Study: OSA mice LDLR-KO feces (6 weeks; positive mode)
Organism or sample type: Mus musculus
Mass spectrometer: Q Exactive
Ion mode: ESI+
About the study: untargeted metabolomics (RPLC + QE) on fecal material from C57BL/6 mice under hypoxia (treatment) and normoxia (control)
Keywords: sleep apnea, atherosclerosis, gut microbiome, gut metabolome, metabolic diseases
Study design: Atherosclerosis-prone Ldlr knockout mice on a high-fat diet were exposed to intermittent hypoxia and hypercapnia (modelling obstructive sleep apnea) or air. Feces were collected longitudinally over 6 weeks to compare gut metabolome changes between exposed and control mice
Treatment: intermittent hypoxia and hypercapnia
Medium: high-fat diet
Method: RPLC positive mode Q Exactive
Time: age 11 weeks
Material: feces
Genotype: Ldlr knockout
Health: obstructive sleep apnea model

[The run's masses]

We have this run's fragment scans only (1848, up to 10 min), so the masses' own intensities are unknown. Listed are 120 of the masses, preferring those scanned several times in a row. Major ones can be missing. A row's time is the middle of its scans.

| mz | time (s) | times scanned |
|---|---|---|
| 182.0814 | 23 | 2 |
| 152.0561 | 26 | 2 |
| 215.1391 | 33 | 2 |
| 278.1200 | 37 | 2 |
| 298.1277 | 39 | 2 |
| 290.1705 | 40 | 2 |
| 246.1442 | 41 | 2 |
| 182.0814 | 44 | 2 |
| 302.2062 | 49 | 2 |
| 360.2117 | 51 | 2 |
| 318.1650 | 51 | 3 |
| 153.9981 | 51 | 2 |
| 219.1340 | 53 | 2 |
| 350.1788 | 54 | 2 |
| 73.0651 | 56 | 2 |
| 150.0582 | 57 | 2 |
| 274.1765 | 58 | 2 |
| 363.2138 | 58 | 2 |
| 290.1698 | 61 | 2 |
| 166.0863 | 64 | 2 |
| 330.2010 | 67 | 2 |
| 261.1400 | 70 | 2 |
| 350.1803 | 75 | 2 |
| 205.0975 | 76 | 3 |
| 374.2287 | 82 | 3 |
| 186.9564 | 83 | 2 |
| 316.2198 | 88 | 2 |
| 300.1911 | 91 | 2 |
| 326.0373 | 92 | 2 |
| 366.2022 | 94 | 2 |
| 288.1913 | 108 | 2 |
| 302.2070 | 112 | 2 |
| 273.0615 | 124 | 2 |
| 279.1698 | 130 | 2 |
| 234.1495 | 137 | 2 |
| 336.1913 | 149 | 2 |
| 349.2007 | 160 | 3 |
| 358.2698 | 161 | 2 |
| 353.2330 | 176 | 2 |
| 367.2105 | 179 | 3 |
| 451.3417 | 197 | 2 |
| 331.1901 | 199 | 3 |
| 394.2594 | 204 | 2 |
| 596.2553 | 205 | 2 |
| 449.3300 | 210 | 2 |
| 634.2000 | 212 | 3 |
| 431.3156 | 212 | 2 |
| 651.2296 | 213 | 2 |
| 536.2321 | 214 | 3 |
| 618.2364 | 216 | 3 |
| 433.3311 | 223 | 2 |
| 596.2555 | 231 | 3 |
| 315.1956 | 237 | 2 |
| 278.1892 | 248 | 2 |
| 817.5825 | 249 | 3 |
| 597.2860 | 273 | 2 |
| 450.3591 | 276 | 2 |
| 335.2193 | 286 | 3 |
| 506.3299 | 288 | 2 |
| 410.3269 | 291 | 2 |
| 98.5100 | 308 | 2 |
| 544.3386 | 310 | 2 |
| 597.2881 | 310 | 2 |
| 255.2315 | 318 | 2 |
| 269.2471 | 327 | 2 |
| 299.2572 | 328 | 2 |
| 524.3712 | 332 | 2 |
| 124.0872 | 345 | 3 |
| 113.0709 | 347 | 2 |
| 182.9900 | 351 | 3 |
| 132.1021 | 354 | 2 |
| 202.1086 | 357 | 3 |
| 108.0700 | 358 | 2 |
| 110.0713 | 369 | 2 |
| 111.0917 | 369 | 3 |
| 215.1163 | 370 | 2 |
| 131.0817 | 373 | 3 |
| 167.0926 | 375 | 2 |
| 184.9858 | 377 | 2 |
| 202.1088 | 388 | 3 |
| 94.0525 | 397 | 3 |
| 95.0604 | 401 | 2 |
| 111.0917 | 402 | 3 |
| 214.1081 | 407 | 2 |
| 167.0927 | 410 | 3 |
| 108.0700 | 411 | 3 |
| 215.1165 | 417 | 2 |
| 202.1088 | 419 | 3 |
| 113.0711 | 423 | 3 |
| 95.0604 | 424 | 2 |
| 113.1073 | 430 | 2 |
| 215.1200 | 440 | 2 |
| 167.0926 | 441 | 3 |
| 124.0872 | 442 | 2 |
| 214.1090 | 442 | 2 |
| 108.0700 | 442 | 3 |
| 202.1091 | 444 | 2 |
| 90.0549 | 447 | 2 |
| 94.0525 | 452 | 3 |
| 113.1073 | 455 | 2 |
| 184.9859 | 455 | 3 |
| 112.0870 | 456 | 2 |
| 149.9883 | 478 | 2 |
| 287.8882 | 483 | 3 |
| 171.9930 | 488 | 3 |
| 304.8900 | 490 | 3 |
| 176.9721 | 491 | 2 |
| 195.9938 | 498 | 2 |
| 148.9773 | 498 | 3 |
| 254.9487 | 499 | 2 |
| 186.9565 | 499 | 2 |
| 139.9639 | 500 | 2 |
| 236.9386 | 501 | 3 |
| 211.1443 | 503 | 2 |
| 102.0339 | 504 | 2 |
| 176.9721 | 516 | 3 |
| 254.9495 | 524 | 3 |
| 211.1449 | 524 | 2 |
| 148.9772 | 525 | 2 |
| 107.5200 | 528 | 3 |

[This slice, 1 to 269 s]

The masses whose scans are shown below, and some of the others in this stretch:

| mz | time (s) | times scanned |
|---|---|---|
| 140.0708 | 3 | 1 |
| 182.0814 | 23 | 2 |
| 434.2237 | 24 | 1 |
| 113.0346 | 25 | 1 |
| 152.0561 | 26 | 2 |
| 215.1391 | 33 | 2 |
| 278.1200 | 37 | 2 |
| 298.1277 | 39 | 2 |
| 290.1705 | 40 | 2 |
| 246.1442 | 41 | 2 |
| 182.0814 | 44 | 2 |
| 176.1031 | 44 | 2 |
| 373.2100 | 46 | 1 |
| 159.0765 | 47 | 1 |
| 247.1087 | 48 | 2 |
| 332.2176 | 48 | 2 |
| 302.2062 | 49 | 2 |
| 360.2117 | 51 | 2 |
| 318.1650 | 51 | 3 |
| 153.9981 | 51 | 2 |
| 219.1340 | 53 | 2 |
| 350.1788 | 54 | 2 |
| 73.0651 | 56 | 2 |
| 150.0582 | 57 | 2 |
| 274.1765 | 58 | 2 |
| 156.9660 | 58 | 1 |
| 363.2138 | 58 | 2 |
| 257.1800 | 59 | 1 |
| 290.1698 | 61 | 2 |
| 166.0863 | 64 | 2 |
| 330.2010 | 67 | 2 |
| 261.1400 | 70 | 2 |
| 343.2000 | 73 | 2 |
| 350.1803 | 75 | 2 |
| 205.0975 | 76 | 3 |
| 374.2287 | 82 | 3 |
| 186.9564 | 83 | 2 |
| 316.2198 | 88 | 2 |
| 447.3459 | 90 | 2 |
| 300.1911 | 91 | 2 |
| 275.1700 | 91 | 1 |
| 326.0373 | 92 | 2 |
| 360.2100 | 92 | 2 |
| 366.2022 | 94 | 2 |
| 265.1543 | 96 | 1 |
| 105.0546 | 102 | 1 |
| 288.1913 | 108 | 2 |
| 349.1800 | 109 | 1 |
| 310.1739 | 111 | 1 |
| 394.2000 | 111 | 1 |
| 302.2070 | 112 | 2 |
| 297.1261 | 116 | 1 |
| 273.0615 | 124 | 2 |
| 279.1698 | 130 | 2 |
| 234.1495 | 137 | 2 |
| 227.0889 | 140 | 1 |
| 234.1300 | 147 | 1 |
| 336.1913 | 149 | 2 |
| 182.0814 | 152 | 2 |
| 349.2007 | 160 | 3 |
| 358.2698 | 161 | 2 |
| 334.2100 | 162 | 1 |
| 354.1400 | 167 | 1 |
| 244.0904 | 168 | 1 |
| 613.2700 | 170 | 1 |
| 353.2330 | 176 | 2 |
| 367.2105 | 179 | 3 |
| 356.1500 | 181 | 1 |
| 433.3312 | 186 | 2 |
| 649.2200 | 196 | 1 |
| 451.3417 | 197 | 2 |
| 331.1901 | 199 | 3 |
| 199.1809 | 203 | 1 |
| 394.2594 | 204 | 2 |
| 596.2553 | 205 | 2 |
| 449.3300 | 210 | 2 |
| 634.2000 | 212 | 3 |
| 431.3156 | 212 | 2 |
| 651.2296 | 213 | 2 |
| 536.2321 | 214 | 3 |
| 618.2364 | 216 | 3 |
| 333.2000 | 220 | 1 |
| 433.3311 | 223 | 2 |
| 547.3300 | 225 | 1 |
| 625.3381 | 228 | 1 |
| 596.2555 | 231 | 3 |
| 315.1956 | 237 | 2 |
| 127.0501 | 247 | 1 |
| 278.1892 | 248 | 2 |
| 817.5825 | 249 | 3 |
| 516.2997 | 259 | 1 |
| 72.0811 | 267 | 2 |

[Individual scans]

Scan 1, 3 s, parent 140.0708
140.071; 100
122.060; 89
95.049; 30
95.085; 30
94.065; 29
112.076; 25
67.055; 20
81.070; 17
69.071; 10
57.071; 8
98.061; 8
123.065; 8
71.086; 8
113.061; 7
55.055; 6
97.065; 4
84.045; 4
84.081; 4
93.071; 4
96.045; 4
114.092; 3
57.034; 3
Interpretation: Composition C7H10NO2+; not identified further. Estimated probability 0.98.
Peak assignments:
55.055 C4H7+
57.071 C4H9+
67.055 C5H7+
69.071 C5H9+
81.070 C6H9+
84.045 C4H6NO+
84.081 C5H10N+
94.065 C6H8N+
95.049 C6H7O+
97.065 C6H9O+
98.061 C5H8NO+
112.076 C6H10NO+
113.061 C6H9O2+
122.060 C7H8NO+
140.071 precursor

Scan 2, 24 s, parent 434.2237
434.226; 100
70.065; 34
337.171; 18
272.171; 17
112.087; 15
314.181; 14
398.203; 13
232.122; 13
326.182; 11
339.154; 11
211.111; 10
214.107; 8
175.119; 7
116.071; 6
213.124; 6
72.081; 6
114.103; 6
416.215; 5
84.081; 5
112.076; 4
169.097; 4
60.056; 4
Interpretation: Likely formula C17H31N5O8 ([M+H]+, ion C17H32N5O8+). Estimated probability 0.96.
Peak assignments:
70.065 C4H8N+
72.081 C4H10N+
84.081 C5H10N+
112.076 C6H10NO+
112.087 C5H10N3+
114.103 C5H12N3+
116.071 C5H10NO2+
169.097 C8H13N2O2+
175.119 C6H15N4O2+
213.124 C10H17N2O3+
214.107 C10H16NO4+
232.122 C13H16N2O2+•
272.171 C11H22N5O3+
337.171 C12H25N4O7+
339.154 C16H23N2O6+
398.203 C17H28N5O6+
416.215 C17H30N5O7+
434.226 precursor

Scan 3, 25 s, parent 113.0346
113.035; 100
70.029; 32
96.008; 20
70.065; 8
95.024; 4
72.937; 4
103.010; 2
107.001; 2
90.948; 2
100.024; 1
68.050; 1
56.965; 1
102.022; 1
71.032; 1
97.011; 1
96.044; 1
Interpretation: [M+H]+, C4H4N2O2, O=c1cc[nH]c(=O)[nH]1, Uracil [level 2].
Peak assignments:
70.029 C3H4NO+
95.024 C4H3N2O+
96.008 C4H2NO2+
113.035 precursor

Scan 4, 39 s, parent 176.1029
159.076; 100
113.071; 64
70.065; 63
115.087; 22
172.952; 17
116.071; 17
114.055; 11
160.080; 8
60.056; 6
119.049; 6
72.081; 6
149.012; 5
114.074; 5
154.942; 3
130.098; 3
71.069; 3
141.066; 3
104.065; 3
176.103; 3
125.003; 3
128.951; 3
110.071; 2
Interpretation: [M+H]+ of Citrulline (C6H13N3O3); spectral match. NC(=O)NCCCC(N)C(=O)O.
Peak assignments:
70.065 C4H8N+
113.071 C5H9N2O+
114.055 C5H8NO2+
115.087 C5H11N2O+
116.071 C5H10NO2+
130.098 C5H12N3O+
141.066 C6H9N2O2+
159.076 C6H11N2O3+
176.103 precursor

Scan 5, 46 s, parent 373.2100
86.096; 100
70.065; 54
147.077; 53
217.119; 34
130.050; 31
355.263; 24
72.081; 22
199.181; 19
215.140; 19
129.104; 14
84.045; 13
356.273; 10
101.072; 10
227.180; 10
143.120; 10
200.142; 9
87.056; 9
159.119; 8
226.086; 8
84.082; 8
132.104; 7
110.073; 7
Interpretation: Likely formula C16H28N4O6 ([M+H]+, ion C16H29N4O6+). Estimated probability 0.88.
Peak assignments:
70.065 C4H8N+
72.081 C4H10N+
84.045 C4H6NO+
84.082 C5H10N+
86.096 C5H12N+
87.056 C3H7N2O+
101.072 C4H9N2O+
130.050 C5H8NO3+
147.077 C5H11N2O3+
199.181 C11H23N2O+
215.140 C10H19N2O3+
217.119 C9H17N2O4+
226.086 C14H12NO2+

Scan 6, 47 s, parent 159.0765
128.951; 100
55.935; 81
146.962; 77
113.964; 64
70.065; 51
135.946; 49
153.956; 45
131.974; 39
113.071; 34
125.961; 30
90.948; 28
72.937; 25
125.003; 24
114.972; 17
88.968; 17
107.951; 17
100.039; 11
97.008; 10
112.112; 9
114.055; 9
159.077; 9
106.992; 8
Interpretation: Elutes with scan 4, and together they fit one molecule, C6H13N3O3, as [M+H]+ there and [M+H-NH3]+ here. From this scan alone: Likely inorganic or metal-containing ion. Estimated probability 0.80.

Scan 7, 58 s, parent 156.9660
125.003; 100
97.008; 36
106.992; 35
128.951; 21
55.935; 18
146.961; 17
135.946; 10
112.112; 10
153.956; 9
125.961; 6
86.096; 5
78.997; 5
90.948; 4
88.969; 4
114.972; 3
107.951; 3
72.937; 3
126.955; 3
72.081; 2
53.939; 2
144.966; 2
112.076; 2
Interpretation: Likely inorganic or metal-containing ion. Estimated probability 0.80.

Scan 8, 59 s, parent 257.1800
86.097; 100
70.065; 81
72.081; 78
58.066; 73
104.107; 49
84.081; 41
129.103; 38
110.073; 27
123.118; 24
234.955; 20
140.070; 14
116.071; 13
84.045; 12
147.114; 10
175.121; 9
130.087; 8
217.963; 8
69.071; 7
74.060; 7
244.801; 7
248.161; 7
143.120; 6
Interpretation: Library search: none. Formula: undetermined. Fragments with one fitting formula: 86.097 C5H12N+, 84.081 C5H10N+, 72.081 C4H10N+, 70.065 C4H8N+, 69.071 C5H9+, 58.066 C3H8N+. Possible markers: 86.097 (leucine or isoleucine immonium), 84.081 (lysine or pipecolate immonium), 70.065 (proline immonium).

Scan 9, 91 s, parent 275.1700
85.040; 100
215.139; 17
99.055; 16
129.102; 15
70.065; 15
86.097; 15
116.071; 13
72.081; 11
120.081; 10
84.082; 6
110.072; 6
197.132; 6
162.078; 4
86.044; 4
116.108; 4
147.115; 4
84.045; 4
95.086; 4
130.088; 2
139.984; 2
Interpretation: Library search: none. Formula: undetermined. Fragments with one fitting formula: 116.071 C5H10NO2+, 99.055 C4H7N2O+, 86.097 C5H12N+, 85.040 C3H5N2O+, 72.081 C4H10N+, 70.065 C4H8N+.

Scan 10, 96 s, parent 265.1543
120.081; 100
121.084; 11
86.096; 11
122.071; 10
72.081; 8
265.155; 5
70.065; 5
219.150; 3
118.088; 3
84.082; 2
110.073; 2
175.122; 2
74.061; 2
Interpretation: Neutral formula C14H20N2O3 ([M+H]+); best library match Phenylalanylvaline, SMILES CC(C)C(NC(=O)C(N)Cc1ccccc1)C(=O)O.
Peak assignments:
70.065 C4H8N+
72.081 C4H10N+ valine immonium
74.061 C3H8NO+
84.082 C5H10N+
86.096 C5H12N+
120.081 C8H10N+ phenylalanine immonium
219.150 C13H19N2O+
265.155 precursor

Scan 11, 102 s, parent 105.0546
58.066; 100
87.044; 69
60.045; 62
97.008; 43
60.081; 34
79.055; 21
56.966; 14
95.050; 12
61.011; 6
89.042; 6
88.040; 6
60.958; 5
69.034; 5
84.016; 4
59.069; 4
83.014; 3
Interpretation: Likely formula C4H8O3 ([M+H]+, ion C4H9O3+).

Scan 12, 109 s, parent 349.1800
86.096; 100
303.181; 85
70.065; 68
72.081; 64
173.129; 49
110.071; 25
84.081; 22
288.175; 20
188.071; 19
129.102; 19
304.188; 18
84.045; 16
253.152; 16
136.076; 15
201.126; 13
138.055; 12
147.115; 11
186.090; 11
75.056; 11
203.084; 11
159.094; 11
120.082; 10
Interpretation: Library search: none. Formula: undetermined. Fragments with one fitting formula: 120.082 C8H10N+, 86.096 C5H12N+, 84.081 C5H10N+, 84.045 C4H6NO+, 75.056 C2H7N2O+, 72.081 C4H10N+, 70.065 C4H8N+. Possible markers: 86.096 (leucine or isoleucine immonium), 84.081 (lysine or pipecolate immonium), 84.045 (glutamate or glutamine fragment).

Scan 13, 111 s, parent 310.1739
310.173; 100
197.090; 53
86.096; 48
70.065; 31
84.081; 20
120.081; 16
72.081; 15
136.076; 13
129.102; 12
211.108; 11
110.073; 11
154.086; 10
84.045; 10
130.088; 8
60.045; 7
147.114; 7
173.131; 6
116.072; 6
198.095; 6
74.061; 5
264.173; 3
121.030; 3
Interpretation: Likely formula C13H25N3O4 ([M+Na]+, ion C13H25N3NaO4+). Estimated probability 0.91.
Peak assignments:
60.045 C2H6NO+
70.065 C4H8N+
72.081 C4H10N+
74.061 C3H8NO+
84.045 C4H6NO+
84.081 C5H10N+
86.096 C5H12N+
116.072 C5H10NO2+
120.081 C8H10N+
129.102 C6H13N2O+
136.076 C8H10NO+
154.086 C8H12NO2+
197.090 C7H14N2NaO3+
211.108 C10H15N2O3+
310.173 precursor

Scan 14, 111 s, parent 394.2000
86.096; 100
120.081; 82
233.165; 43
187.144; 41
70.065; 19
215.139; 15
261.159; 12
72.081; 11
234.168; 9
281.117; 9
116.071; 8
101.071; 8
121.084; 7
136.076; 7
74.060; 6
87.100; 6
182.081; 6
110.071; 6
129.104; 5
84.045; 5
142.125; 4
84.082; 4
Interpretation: Likely formula C19H27N3O6 ([M+H]+, ion C19H28N3O6+). Estimated probability 0.96.
Chance of each structure for C19H27N3O6 [M+H]+:
0.51 Ile-Phe-Asp, CCC(C)C(N)C(=O)NC(Cc1ccccc1)C(=O)NC(CC(=O)O)C(=O)O
0.09 Leu-Phe-Asp, CC(C)CC(N)C(=O)NC(Cc1ccccc1)C(=O)NC(CC(=O)O)C(=O)O
0.40 none of these
Peak assignments:
70.065 C4H8N+
72.081 C4H10N+
74.060 C3H8NO+
84.045 C4H6NO+
86.096 C5H12N+
101.071 C4H9N2O+
110.071 C5H8N3+
116.071 C5H10NO2+
120.081 C8H10N+
136.076 C8H10NO+
182.081 C9H12NO3+
187.144 C9H19N2O2+
215.139 C10H19N2O3+
233.165 C14H21N2O+
261.159 C15H21N2O2+
281.117 C18H17O3+

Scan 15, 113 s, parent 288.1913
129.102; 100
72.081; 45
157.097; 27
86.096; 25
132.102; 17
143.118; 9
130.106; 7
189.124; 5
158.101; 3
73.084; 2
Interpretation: Elutes with scan 13, and together they fit one molecule, C13H25N3O4, as [M+Na]+ there and [M+H]+ here. So this ion is probably C13H26N3O4+.
Peak assignments:
72.081 C4H10N+
86.096 C5H12N+
129.102 C6H13N2O+
132.102 C6H14NO2+
143.118 C7H15N2O+
189.124 C8H17N2O3+

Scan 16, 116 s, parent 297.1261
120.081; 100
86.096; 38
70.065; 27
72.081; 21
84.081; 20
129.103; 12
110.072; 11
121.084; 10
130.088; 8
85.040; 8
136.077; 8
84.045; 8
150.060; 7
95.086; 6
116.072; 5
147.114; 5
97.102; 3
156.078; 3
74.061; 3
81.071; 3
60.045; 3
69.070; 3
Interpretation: [M+H]+ of C14H20N2O3S; a weak lead is H-Phe-Met-OH, CSCCC(NC(=O)C(N)Cc1ccccc1)C(=O)O or something close to it. Estimated probability 0.54.
Peak assignments:
70.065 C4H8N+
72.081 C4H10N+
84.045 C4H6NO+
84.081 C5H10N+
85.040 C3H5N2O+
86.096 C5H12N+
95.086 C7H11+
116.072 C5H10NO2+
120.081 C8H10N+
129.103 C6H13N2O+

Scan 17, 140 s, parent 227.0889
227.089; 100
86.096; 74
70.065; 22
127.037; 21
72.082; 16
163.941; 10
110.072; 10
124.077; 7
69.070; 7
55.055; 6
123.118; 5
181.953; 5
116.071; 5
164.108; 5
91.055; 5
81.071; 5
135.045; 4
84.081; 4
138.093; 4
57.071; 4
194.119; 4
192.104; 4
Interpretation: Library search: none. Formula: undetermined. Fragments with one fitting formula: 91.055 C7H7+, 84.081 C5H10N+, 81.071 C6H9+, 70.065 C4H8N+, 69.070 C5H9+, 57.071 C4H9+, 55.055 C4H7+. Possible markers: 70.065 (proline immonium).

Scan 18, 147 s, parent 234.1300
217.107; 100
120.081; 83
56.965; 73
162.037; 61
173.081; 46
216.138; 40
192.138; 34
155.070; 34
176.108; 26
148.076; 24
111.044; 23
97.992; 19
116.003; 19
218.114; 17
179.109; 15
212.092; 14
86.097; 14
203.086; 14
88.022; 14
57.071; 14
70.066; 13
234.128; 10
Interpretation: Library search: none. Formula: undetermined. Fragments with one fitting formula: 120.081 C8H10N+, 70.066 C4H8N+, 57.071 C4H9+. Possible markers: 120.081 (phenylalanine immonium).

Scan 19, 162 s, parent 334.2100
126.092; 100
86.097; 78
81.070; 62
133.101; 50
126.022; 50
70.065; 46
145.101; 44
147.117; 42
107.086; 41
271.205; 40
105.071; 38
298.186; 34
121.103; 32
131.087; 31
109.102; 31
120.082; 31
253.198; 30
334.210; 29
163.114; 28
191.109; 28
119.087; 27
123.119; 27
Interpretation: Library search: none. Formula: undetermined. Fragments with one fitting formula: 147.117 C11H15+, 133.101 C10H13+, 107.086 C8H11+, 86.097 C5H12N+, 81.070 C6H9+, 70.065 C4H8N+. Possible markers: 86.097 (leucine or isoleucine immonium), 70.065 (proline immonium).

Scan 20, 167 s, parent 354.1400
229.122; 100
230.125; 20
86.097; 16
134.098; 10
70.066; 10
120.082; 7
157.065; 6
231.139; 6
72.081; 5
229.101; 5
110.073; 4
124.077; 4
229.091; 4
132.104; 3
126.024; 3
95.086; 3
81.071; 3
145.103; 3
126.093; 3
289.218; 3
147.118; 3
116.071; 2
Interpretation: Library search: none. Formula: undetermined. Fragments with one fitting formula: 86.097 C5H12N+, 72.081 C4H10N+, 70.066 C4H8N+. Possible markers: 86.097 (leucine or isoleucine immonium).

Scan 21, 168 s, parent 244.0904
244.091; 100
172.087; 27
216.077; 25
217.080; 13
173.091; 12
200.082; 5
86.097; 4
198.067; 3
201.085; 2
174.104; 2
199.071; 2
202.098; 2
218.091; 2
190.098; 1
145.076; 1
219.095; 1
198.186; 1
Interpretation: Likely lumichrome, Cc1cc2nc3[nH]c(=O)[nH]c(=O)c3nc2cc1C or a close isomer (C12H10N4O2, [M+H]+). What was isolated is the M+1 isotope of that ion. Estimated probability 0.75.

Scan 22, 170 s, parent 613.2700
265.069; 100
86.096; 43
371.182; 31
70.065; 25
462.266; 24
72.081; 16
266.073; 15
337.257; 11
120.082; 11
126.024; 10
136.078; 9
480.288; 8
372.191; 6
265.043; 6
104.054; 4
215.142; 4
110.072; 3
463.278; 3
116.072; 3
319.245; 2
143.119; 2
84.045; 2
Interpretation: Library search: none. Formula: undetermined. Fragments with one fitting formula: 86.096 C5H12N+, 72.081 C4H10N+, 70.065 C4H8N+. Possible markers: 86.096 (leucine or isoleucine immonium), 70.065 (proline immonium).

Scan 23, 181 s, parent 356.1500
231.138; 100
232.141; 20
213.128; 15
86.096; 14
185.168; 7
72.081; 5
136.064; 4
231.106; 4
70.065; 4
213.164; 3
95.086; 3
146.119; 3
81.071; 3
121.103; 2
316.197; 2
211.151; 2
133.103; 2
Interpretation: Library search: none. Formula: undetermined. Fragments with one fitting formula: 86.096 C5H12N+, 72.081 C4H10N+.

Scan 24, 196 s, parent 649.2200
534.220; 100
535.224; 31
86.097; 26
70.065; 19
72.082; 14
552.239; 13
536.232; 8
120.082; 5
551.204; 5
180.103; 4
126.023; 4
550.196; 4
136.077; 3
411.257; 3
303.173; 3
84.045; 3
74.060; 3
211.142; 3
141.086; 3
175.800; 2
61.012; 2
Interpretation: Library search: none. Formula: undetermined. Fragments with one fitting formula: 120.082 C8H10N+, 86.097 C5H12N+, 72.082 C4H10N+, 70.065 C4H8N+. Possible markers: 86.097 (leucine or isoleucine immonium), 70.065 (proline immonium).

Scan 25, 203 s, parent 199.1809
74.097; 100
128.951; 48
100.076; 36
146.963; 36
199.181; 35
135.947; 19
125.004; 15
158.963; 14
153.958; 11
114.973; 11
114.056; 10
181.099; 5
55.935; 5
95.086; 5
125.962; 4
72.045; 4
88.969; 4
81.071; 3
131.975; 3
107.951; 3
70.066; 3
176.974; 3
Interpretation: Composition C11H23N2O+; not identified further. A better scan would help confirm this.

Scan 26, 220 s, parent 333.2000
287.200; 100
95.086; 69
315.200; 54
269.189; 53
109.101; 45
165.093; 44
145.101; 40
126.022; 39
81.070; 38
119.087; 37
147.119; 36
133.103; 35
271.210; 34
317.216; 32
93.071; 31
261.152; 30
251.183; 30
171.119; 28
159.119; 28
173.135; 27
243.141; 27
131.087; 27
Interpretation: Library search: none. Formula: undetermined. Fragments with one fitting formula: 145.101 C11H13+, 109.101 C8H13+, 95.086 C7H11+, 93.071 C7H9+, 81.070 C6H9+.

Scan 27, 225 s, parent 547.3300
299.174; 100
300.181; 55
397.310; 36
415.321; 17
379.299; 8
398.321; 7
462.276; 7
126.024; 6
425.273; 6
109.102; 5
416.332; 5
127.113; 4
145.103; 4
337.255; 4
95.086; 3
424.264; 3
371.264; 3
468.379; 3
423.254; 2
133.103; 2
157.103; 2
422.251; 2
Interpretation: Likely formula C32H42N4O4 ([M+H]+, ion C32H43N4O4+). A better scan would help confirm this. Estimated probability 0.72.
Peak assignments:
109.102 C8H13+
299.174 C18H23N2O2+
300.181 C13H24N4O4+•
379.299 C27H39O+
416.332 C30H42N+
462.276 C28H36N3O3+

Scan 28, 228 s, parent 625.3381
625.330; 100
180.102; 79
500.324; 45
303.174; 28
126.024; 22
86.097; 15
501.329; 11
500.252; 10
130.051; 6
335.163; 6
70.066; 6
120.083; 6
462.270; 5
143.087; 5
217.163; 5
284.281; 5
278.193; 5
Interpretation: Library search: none. Formula: undetermined. Fragments with one fitting formula: 130.051 C5H8NO3+, 86.097 C5H12N+, 70.066 C4H8N+. Possible markers: 86.097 (leucine or isoleucine immonium).

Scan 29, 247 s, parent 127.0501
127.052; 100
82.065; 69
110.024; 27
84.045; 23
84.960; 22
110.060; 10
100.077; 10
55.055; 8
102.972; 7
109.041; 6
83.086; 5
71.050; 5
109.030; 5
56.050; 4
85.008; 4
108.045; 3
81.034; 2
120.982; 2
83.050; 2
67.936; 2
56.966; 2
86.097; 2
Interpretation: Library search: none. Formula: undetermined. Mass differences fit NH3 to 110.024, HNCO to 84.045. Fragments with one fitting formula: 110.024 C5H4NO2+, 84.045 C4H6NO+, 71.050 C4H7O+, 56.050 C3H6N+, 55.055 C4H7+. Possible markers: 84.045 (glutamate or glutamine fragment).

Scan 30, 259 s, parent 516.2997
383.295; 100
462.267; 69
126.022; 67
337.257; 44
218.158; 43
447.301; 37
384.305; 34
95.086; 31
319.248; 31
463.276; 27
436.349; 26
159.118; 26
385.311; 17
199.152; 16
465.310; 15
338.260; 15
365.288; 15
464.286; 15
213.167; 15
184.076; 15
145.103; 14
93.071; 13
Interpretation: Composition C26H46NO7S+; not identified further. Estimated probability 0.99.
Peak assignments:
93.071 C7H9+
95.086 C7H11+
126.022 C2H8NO3S+
184.076 C12H10NO+
199.152 C12H23S+
213.167 C13H25S+
218.158 C11H24NOS+
462.267 C26H40NO4S+
463.276 C26H41NO4S+•
465.310 C26H43NO6+•

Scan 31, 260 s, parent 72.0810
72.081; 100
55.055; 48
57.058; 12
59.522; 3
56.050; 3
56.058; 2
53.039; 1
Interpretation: Composition C4H10N+; not identified further. Possibly formed in the source. Estimated probability 1.00.
Peak assignments:
55.055 C4H7+
56.050 C3H6N+
72.081 precursor

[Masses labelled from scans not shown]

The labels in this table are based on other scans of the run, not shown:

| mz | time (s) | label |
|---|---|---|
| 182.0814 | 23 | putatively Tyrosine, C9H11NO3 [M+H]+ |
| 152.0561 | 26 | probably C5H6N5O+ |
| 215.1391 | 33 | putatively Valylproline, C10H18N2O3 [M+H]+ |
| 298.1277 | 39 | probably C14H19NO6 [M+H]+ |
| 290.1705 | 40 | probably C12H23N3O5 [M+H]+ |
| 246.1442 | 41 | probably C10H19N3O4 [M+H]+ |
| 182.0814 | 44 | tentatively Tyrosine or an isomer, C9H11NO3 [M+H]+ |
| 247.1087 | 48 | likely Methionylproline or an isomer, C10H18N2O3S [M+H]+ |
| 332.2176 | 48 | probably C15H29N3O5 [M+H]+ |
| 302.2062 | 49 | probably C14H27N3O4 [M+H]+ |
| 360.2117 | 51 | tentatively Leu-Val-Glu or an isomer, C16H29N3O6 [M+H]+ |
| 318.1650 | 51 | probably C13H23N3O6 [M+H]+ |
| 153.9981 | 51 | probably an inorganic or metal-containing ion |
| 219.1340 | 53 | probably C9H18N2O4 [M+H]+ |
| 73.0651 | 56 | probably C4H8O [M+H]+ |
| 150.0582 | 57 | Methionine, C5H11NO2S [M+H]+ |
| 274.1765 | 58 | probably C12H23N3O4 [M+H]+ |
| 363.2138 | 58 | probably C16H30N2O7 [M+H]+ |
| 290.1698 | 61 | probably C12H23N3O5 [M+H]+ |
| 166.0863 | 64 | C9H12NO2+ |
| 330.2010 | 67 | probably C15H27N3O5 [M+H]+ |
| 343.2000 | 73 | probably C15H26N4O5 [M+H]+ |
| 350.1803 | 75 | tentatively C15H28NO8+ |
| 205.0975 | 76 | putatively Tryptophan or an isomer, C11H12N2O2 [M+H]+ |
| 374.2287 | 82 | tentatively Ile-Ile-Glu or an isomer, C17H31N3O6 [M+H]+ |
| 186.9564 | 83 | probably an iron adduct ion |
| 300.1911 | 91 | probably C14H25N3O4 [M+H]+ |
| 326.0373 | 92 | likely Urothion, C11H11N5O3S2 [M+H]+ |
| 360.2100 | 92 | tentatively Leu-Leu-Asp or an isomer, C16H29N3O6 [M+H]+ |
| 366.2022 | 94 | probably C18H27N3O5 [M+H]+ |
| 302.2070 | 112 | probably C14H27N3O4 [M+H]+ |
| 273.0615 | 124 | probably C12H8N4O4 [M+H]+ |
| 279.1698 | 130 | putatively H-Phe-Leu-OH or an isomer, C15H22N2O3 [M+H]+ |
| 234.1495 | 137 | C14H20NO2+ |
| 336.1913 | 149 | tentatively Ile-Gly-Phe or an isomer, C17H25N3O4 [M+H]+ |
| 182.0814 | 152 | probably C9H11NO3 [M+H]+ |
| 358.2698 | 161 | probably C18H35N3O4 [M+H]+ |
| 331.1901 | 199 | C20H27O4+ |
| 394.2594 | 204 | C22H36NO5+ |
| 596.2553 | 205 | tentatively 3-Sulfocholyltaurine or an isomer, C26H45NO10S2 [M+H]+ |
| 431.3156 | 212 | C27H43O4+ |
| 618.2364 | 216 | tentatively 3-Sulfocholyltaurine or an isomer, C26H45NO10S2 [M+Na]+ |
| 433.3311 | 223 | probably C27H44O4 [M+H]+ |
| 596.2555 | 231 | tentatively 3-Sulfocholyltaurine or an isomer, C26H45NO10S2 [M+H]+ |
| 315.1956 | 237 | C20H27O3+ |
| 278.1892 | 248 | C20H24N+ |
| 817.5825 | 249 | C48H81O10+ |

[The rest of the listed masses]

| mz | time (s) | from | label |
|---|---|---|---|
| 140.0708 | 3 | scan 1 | C7H10NO2+ |
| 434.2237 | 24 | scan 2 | probably C17H31N5O8 [M+H]+ |
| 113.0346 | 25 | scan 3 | putatively Uracil, C4H4N2O2 [M+H]+ |
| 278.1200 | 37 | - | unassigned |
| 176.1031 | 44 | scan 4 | putatively Citrulline, C6H13N3O3 [M+H]+ |
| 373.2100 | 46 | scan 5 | probably C16H28N4O6 [M+H]+ |
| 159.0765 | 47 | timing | probably [M+H-NH3]+ of the molecule that gives 176.1031 (putatively Citrulline) |
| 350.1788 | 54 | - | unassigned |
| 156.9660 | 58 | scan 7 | probably an inorganic or metal-containing ion |
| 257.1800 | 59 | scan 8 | unassigned |
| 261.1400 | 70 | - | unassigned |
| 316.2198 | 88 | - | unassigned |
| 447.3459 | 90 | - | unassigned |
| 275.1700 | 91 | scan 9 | unassigned |
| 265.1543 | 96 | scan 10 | putatively Phenylalanylvaline, C14H20N2O3 [M+H]+ |
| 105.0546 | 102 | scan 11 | probably C4H8O3 [M+H]+ |
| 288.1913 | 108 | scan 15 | probably C13H25N3O4 [M+H]+ |
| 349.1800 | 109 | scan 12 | unassigned |
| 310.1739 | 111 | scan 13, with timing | probably [M+Na]+ of the molecule that gives 288.1913 (C13H25N3O4) |
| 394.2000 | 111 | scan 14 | probably C19H27N3O6 [M+H]+ |
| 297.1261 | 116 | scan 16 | tentatively H-Phe-Met-OH or an isomer, C14H20N2O3S [M+H]+ |
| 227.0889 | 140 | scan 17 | unassigned |
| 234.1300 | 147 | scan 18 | unassigned |
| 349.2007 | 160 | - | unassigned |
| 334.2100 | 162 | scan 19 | unassigned |
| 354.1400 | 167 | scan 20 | unassigned |
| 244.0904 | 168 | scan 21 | perhaps an isotope peak of C12H11N4O2+ |
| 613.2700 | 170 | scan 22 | unassigned |
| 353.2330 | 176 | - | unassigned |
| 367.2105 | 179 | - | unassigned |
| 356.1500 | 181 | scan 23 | unassigned |
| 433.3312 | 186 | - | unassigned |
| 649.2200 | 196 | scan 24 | unassigned |
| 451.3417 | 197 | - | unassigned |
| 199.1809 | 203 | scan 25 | probably C11H23N2O+ |
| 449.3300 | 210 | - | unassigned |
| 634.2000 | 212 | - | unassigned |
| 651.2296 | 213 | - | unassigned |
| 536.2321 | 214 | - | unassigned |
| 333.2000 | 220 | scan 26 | unassigned |
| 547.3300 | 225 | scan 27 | probably C32H42N4O4 [M+H]+ |
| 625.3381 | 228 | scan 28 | unassigned |
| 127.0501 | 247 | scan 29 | unassigned |
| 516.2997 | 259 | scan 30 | C26H46NO7S+ |
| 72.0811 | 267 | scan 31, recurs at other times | C4H10N+ (perhaps background, or a peak's tail) |

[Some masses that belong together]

- At 44 s, 2 masses probably come from one molecule, putatively Citrulline (C6H13N3O3): 176.1031 [M+H]+ and 159.0765 [M+H-NH3]+.
- At 108 s, 2 masses probably come from one molecule, C13H25N3O4: 288.1913 [M+H]+ and 310.1739 [M+Na]+.